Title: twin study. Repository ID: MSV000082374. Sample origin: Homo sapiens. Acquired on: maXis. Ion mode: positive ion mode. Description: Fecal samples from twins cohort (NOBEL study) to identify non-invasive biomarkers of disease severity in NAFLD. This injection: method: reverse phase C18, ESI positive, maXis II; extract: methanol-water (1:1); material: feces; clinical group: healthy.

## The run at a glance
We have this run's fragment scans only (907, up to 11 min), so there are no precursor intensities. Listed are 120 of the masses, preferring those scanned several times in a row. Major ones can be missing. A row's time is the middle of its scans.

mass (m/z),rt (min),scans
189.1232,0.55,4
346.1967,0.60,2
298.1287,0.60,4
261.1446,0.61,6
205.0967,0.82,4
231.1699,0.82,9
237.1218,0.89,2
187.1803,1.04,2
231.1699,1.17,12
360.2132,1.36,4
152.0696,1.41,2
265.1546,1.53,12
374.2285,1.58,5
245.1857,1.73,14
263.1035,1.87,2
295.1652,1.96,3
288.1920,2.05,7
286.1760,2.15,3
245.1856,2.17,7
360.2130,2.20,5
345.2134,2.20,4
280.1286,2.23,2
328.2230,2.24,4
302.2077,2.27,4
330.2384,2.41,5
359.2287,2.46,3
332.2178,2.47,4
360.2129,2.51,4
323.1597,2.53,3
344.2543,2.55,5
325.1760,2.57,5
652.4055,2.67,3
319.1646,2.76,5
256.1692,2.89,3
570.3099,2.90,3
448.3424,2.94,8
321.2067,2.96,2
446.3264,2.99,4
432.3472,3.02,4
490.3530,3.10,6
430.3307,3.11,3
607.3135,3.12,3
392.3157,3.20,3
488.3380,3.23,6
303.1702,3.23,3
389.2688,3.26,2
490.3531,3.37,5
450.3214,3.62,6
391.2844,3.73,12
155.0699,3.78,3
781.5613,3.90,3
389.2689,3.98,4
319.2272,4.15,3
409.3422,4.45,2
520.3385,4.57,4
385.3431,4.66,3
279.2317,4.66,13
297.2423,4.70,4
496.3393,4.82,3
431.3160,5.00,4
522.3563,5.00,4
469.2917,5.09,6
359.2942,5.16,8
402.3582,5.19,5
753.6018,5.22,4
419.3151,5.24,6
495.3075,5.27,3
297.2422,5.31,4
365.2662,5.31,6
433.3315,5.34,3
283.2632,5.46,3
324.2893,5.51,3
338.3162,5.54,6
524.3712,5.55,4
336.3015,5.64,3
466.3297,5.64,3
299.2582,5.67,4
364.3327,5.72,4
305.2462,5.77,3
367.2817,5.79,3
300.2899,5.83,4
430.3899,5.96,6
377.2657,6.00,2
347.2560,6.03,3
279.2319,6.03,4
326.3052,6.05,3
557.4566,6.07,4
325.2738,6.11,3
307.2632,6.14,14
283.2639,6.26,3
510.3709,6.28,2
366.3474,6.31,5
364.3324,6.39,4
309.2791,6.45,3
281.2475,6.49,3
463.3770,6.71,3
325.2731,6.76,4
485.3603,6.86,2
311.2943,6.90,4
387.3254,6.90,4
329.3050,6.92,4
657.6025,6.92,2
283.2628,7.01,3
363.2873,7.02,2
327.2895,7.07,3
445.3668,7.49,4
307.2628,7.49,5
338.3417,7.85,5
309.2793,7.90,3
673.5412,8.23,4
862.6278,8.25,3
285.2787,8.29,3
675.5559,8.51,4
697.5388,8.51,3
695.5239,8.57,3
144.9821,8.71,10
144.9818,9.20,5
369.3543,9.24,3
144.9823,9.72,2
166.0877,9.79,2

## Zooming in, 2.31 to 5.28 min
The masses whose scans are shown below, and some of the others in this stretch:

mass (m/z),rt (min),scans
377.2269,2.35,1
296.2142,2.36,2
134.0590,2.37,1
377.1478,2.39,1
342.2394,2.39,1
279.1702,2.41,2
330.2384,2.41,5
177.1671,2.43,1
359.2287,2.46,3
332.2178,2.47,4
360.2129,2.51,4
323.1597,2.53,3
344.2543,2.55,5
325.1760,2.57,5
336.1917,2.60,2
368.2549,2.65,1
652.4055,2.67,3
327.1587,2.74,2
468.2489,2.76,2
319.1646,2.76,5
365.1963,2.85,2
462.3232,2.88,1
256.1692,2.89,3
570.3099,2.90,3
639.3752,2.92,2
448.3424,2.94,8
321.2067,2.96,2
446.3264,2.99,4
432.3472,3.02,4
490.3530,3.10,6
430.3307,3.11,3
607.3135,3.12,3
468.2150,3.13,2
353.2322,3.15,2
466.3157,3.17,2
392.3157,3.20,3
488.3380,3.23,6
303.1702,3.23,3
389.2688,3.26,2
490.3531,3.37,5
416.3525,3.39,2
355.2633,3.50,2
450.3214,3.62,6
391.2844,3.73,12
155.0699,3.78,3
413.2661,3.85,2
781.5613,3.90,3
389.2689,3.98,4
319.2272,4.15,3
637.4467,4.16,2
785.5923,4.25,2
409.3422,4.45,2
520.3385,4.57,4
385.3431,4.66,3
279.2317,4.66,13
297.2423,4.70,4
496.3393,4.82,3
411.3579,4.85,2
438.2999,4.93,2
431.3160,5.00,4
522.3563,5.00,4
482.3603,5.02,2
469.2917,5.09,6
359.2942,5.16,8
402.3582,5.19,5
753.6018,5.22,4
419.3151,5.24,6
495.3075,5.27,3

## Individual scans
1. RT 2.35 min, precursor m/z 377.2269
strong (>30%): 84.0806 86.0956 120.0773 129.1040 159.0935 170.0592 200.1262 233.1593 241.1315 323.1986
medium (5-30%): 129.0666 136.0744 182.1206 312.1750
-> Best ion formula, uncertain: C17H33N2O7+. The call may need more than this one scan.

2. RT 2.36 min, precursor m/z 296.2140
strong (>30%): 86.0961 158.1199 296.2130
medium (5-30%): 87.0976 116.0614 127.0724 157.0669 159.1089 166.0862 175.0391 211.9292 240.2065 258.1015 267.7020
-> Small ions: 86.0961 C5H12N+.

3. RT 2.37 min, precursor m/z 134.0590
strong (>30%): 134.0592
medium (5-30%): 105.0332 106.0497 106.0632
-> Mass differences fit CO to 106.0632. Best ion formula, uncertain: C8H8NO+.

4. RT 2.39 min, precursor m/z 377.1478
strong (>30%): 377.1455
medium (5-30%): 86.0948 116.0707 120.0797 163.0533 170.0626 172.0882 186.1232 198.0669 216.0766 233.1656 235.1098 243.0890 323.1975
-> Small ions: 120.0797 C8H10N+, 116.0707 C5H10NO2+.

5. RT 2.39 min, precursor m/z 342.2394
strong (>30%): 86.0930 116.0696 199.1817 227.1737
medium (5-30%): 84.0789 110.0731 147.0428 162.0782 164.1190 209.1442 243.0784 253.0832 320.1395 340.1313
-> Best ion formula, uncertain: C17H32N3O4+. A better scan would help confirm this. Some main peaks are unassigned, so the spectrum may be mixed.

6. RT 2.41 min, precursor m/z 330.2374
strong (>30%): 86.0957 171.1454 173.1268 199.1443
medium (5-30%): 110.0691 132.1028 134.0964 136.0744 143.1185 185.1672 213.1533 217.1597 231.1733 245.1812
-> Assigned product ions: 173.1268 C8H17N2O2+, 136.0744 C8H10NO+, 134.0964 C9H12N+, 86.0957 C5H12N+. Best ion formula, uncertain: C16H32N3O4+.

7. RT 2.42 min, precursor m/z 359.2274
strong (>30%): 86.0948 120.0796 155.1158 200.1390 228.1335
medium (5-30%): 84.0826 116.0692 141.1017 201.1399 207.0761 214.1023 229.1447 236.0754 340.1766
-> Fragments: 228.1335 C10H18N3O3+, 200.1390 C9H18N3O2+. Best ion formula, uncertain: C16H31N4O5+.
Chance of each structure for C16H30N4O5 [M+H]+:
Asn-Ile-Ile, CCC(C)C(NC(=O)C(NC(=O)C(N)CC(N)=O)C(C)CC)C(=O)O (4%)
Asn-Leu-Leu, CC(C)CC(NC(=O)C(CC(C)C)NC(=O)C(N)CC(N)=O)C(=O)O (4%)
Leu-Asn-Leu, CC(C)CC(N)C(=O)NC(CC(N)=O)C(=O)NC(CC(C)C)C(=O)O (4%)
Ile-Asn-Ile, CCC(C)C(N)C(=O)NC(CC(N)=O)C(=O)NC(C(=O)O)C(C)CC (4%)
not listed (84%)

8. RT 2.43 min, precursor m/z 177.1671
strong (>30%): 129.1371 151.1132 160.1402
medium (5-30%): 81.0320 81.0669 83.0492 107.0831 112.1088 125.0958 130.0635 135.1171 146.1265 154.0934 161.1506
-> Mass differences fit NH3 to 160.1402.

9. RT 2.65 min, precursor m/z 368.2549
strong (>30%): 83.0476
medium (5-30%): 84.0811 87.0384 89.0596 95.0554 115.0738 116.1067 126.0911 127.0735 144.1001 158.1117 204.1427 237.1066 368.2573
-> Small ions: 126.0911 C7H12NO+, 116.1067 C6H14NO+, 89.0596 C4H9O2+, 84.0811 C5H10N+.

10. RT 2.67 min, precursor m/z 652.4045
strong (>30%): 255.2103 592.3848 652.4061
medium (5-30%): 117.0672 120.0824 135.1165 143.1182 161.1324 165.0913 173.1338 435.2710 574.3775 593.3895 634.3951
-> Small ions: 161.1324 C12H17+, 135.1165 C10H15+.

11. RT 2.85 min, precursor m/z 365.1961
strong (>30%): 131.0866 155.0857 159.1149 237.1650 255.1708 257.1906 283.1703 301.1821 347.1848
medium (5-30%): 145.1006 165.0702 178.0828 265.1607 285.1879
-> Mass differences fit H2O to 347.1848. Assigned product ions: 347.1848 C20H27O5+, 159.1149 C12H15+, 145.1006 C11H13+. Best ion formula, uncertain: C20H29O6+.

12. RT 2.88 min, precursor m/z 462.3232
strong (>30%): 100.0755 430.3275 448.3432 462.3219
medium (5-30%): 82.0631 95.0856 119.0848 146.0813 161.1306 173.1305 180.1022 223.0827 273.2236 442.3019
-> Small ions: 146.0813 C6H12NO3+, 119.0848 C9H11+, 100.0755 C5H10NO+, 95.0856 C7H11+.

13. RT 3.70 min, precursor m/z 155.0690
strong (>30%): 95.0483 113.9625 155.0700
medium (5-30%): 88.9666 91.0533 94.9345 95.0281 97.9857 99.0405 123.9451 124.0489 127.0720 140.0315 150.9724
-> Mass differences fit C2H4O2 to 95.0483, CH2O2 + H2O to 91.0533. Best ion formula, uncertain: C8H11O3+. A better scan would help confirm this.

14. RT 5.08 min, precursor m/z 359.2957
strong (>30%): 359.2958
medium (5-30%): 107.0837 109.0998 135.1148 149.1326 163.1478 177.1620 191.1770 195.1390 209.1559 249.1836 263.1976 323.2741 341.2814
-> Mass differences fit 2 H2O to 323.2741. Small ions: 163.1478 C12H19+, 149.1326 C11H17+, 109.0998 C8H13+.

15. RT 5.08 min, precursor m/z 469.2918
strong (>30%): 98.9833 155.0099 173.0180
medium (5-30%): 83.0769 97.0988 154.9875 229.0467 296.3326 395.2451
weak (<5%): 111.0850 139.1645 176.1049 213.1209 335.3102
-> Tentatively the lipid LPG O-16:1 (C22H45O8P, [M+H]+). A better scan would help confirm this.

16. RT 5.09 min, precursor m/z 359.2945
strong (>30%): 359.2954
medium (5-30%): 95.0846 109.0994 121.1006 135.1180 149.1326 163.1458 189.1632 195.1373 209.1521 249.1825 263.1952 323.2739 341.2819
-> Mass differences fit H2O to 341.2819, 2 H2O to 323.2739. Small ions: 149.1326 C11H17+, 121.1006 C9H13+, 95.0846 C7H11+.

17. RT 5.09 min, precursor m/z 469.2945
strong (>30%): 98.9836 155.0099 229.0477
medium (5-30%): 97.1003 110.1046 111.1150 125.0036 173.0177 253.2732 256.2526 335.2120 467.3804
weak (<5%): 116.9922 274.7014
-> Tentatively the lipid LPG O-16:1 (C22H45O8P, [M+H]+). A better scan would help confirm this.

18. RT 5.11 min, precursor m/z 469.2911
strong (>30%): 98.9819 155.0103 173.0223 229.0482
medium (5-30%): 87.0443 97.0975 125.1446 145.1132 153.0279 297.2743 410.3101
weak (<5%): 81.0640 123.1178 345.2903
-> Fragments: 155.0103 C3H8O5P+, 87.0443 C4H7O2+. Tentatively the lipid LPG O-16:1 (C22H45O8P, [M+H]+).

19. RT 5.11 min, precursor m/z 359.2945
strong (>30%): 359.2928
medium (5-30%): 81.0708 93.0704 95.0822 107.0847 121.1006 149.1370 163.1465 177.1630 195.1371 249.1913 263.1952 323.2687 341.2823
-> Mass differences fit H2O to 341.2823. Peaks explained: 341.2823 C24H37O+, 195.1371 C12H19O2+, 163.1465 C12H19+. The ion is C24H39O2+.

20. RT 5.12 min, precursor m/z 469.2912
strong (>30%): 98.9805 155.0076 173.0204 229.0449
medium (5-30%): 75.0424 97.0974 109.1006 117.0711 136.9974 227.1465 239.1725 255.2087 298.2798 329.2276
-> Best ion formula, uncertain: C22H46O8P+. A better scan would help confirm this. Some main peaks are unassigned, so the spectrum may be mixed.

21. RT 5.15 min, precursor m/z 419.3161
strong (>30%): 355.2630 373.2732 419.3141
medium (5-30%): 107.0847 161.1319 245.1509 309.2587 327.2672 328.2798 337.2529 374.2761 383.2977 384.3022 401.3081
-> Mass differences fit C2H6O to 373.2732. Assigned product ions: 373.2732 C24H37O3+, 355.2630 C24H35O2+, 327.2672 C23H35O+. Ion C26H43O4+, likely [M+H]+ of C26H42O4; structure open. Likely class: Steroids and steroid derivatives.
Chance of each structure for C26H42O4 [M+H]+:
CCOC(=O)CCC(C)C1CCC2C3CCC4CC(O)CCC4(C)C3CC(=O)C12C (in silico) (10%)
not listed (90%)

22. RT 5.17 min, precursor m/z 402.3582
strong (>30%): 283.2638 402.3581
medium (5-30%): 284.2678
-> The ion is C23H48NO4+. A better scan would help confirm this.

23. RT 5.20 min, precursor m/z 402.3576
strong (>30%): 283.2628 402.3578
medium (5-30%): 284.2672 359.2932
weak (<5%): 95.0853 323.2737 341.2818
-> [M]+ of C23H48NO4; a weak lead is 2-hexadecanoyloxyethyl-bis(2-hydroxyethyl)-methylazanium, CCCCCCCCCCCCCCCC(=O)OCC[N+](C)(CCO)CCO or something close to it. A better scan would help confirm this.

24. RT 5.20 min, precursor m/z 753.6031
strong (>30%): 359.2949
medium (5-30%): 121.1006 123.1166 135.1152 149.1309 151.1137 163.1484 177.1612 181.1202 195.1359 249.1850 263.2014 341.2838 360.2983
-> The ion is C48H81O6+.

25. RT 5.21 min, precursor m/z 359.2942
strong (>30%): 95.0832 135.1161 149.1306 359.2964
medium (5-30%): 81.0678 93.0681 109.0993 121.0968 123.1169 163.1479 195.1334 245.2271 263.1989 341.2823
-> Mass differences fit H2O to 341.2823. Small ions: 163.1479 C12H19+, 135.1161 C10H15+, 123.1169 C9H15+.

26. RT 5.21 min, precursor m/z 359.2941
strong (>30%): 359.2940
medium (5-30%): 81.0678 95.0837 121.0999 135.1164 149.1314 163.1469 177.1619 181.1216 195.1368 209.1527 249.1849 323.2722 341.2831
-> Mass differences fit H2O to 341.2831, 2 H2O to 323.2722. Peaks explained: 195.1368 C12H19O2+, 149.1314 C11H17+, 135.1164 C10H15+. Tentatively Lithocholic acid, CC(CCC(=O)O)C1CCC2C3CCC4CC(O)CCC4(C)C3CCC12C (C24H40O3, [M+H-H2O]+). Likely class: Steroids and steroid derivatives.
Chance of each structure for C24H40O3 [M+H-H2O]+:
Lithocholic acid, CC(CCC(=O)O)C1CCC2C3CCC4CC(O)CCC4(C)C3CCC12C (52%)
CC(CCC(=O)O)C1CCC2C3CCC4(O)CCCCC4(C)C3CCC12C (4%)
CC(CCC(=O)O)C1CCC2C3CCC4CCCC(O)C4(C)C3CCC12C (4%)
not listed (40%)

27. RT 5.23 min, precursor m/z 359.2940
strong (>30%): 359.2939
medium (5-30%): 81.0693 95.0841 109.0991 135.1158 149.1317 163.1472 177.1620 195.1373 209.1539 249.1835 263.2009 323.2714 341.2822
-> Mass differences fit H2O to 341.2822, 2 H2O to 323.2714. Peaks explained: 341.2822 C24H37O+, 195.1373 C12H19O2+. Tentatively Lithocholic acid, CC(CCC(=O)O)C1CCC2C3CCC4CC(O)CCC4(C)C3CCC12C (C24H40O3, [M+H-H2O]+). Likely class: Steroids and steroid derivatives.
Chance of each structure for C24H40O3 [M+H-H2O]+:
Lithocholic acid, CC(CCC(=O)O)C1CCC2C3CCC4CC(O)CCC4(C)C3CCC12C (52%)
CC(CCC(=O)O)C1CCC2C3CCC4(O)CCCCC4(C)C3CCC12C (4%)
CC(CCC(=O)O)C1CCC2C3CCC4CCCC(O)C4(C)C3CCC12C (4%)
not listed (40%)

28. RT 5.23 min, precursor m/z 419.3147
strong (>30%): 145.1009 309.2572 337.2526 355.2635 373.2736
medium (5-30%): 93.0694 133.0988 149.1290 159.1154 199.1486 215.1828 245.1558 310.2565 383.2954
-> Best ion formula, uncertain: C26H43O4+. A better scan would help confirm this.

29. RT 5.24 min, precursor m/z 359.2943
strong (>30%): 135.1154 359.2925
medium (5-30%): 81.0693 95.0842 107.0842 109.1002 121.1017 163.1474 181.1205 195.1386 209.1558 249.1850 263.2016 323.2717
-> Mass differences fit 2 H2O to 323.2717. Peaks explained: 163.1474 C12H19+, 135.1154 C10H15+, 109.1002 C8H13+, 95.0842 C7H11+. [M+H-H2O]+ of C24H40O3; a weak lead is Lithocholic acid, CC(CCC(=O)O)C1CCC2C3CCC4CC(O)CCC4(C)C3CCC12C or something close to it. Likely class: Steroids and steroid derivatives.
Chance of each structure for C24H40O3 [M+H-H2O]+:
CC(CCC(=O)O)C1CCC2C3CCC4(O)CCCCC4(C)C3CCC12C (4%)
Lithocholic acid, CC(CCC(=O)O)C1CCC2C3CCC4CC(O)CCC4(C)C3CCC12C (4%)
CC(CCC(=O)O)C1CCC2C3CCC4CCCC(O)C4(C)C3CCC12C (4%)
not listed (88%)

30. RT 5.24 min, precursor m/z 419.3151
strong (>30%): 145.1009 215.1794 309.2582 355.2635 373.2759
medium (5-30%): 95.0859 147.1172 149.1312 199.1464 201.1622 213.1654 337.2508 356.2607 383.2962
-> Best ion formula, uncertain: C26H43O4+. A better scan would help confirm this.

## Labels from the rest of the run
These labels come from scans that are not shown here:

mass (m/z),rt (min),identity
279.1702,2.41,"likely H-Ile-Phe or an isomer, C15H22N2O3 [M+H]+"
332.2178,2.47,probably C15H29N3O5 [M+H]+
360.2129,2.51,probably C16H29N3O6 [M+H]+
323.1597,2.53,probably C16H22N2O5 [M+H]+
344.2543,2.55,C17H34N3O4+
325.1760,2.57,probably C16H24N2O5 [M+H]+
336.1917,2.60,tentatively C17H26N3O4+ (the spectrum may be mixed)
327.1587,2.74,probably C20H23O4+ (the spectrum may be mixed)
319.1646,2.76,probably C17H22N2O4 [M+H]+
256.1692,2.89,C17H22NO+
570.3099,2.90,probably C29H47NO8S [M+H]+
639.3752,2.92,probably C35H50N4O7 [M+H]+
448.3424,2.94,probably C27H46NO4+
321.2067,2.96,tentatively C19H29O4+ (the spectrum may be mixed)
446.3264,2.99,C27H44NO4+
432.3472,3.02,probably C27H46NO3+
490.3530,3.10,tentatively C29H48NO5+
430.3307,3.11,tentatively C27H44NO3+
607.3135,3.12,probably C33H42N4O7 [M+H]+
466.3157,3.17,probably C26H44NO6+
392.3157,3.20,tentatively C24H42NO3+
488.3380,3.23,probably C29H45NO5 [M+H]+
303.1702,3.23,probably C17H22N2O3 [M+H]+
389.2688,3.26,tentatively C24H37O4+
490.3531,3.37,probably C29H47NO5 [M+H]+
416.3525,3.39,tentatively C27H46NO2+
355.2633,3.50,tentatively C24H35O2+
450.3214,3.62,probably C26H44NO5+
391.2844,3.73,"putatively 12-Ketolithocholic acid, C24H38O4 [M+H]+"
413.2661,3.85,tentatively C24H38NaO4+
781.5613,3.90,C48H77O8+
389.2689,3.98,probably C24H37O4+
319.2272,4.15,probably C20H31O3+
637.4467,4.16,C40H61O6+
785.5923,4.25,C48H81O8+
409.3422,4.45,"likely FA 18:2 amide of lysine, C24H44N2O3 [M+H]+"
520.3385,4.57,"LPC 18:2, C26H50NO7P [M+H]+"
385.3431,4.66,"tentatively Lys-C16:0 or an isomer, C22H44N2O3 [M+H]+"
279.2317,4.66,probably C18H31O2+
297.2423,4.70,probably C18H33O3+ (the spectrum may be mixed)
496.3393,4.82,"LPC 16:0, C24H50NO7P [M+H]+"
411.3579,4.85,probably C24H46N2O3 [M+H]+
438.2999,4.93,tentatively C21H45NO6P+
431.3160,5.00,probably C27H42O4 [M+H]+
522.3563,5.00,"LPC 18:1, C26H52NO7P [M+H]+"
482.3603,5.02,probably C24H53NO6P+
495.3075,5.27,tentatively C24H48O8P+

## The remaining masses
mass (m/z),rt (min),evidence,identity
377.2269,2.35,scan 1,tentatively C17H33N2O7+
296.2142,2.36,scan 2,unknown
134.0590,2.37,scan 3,tentatively C8H8NO+
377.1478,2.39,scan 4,unknown
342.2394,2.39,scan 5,tentatively C17H32N3O4+ (the spectrum may be mixed)
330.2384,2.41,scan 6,tentatively C16H32N3O4+
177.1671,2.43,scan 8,unknown
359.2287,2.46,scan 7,tentatively C16H31N4O5+
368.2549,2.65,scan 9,unknown
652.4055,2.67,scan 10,unknown
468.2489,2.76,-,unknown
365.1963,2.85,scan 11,tentatively C20H29O6+
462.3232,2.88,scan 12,unknown
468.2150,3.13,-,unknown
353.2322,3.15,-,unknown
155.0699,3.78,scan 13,tentatively C8H11O3+
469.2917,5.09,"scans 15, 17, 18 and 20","tentatively LPG O-16:1, C22H45O8P [M+H]+"
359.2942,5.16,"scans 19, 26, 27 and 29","tentatively Lithocholic acid, C24H40O3 [M+H-H2O]+"
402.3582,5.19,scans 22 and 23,"tentatively 2-hexadecanoyloxyethyl-bis(2-hydroxyethyl)-methylazanium or an isomer, C23H48NO4 [M]+, usually a lab contaminant"
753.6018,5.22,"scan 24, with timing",probably [2M+H]+ of the molecule that gives 359.2942 (tentatively Lithocholic acid)
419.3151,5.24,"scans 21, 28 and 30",probably C26H42O4 [M+H]+

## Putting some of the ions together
- At 5.16 min, 2 masses probably come from one molecule, tentatively Lithocholic acid (C24H40O3): 359.2942 [M+H-H2O]+ and 753.6018 [2M+H]+.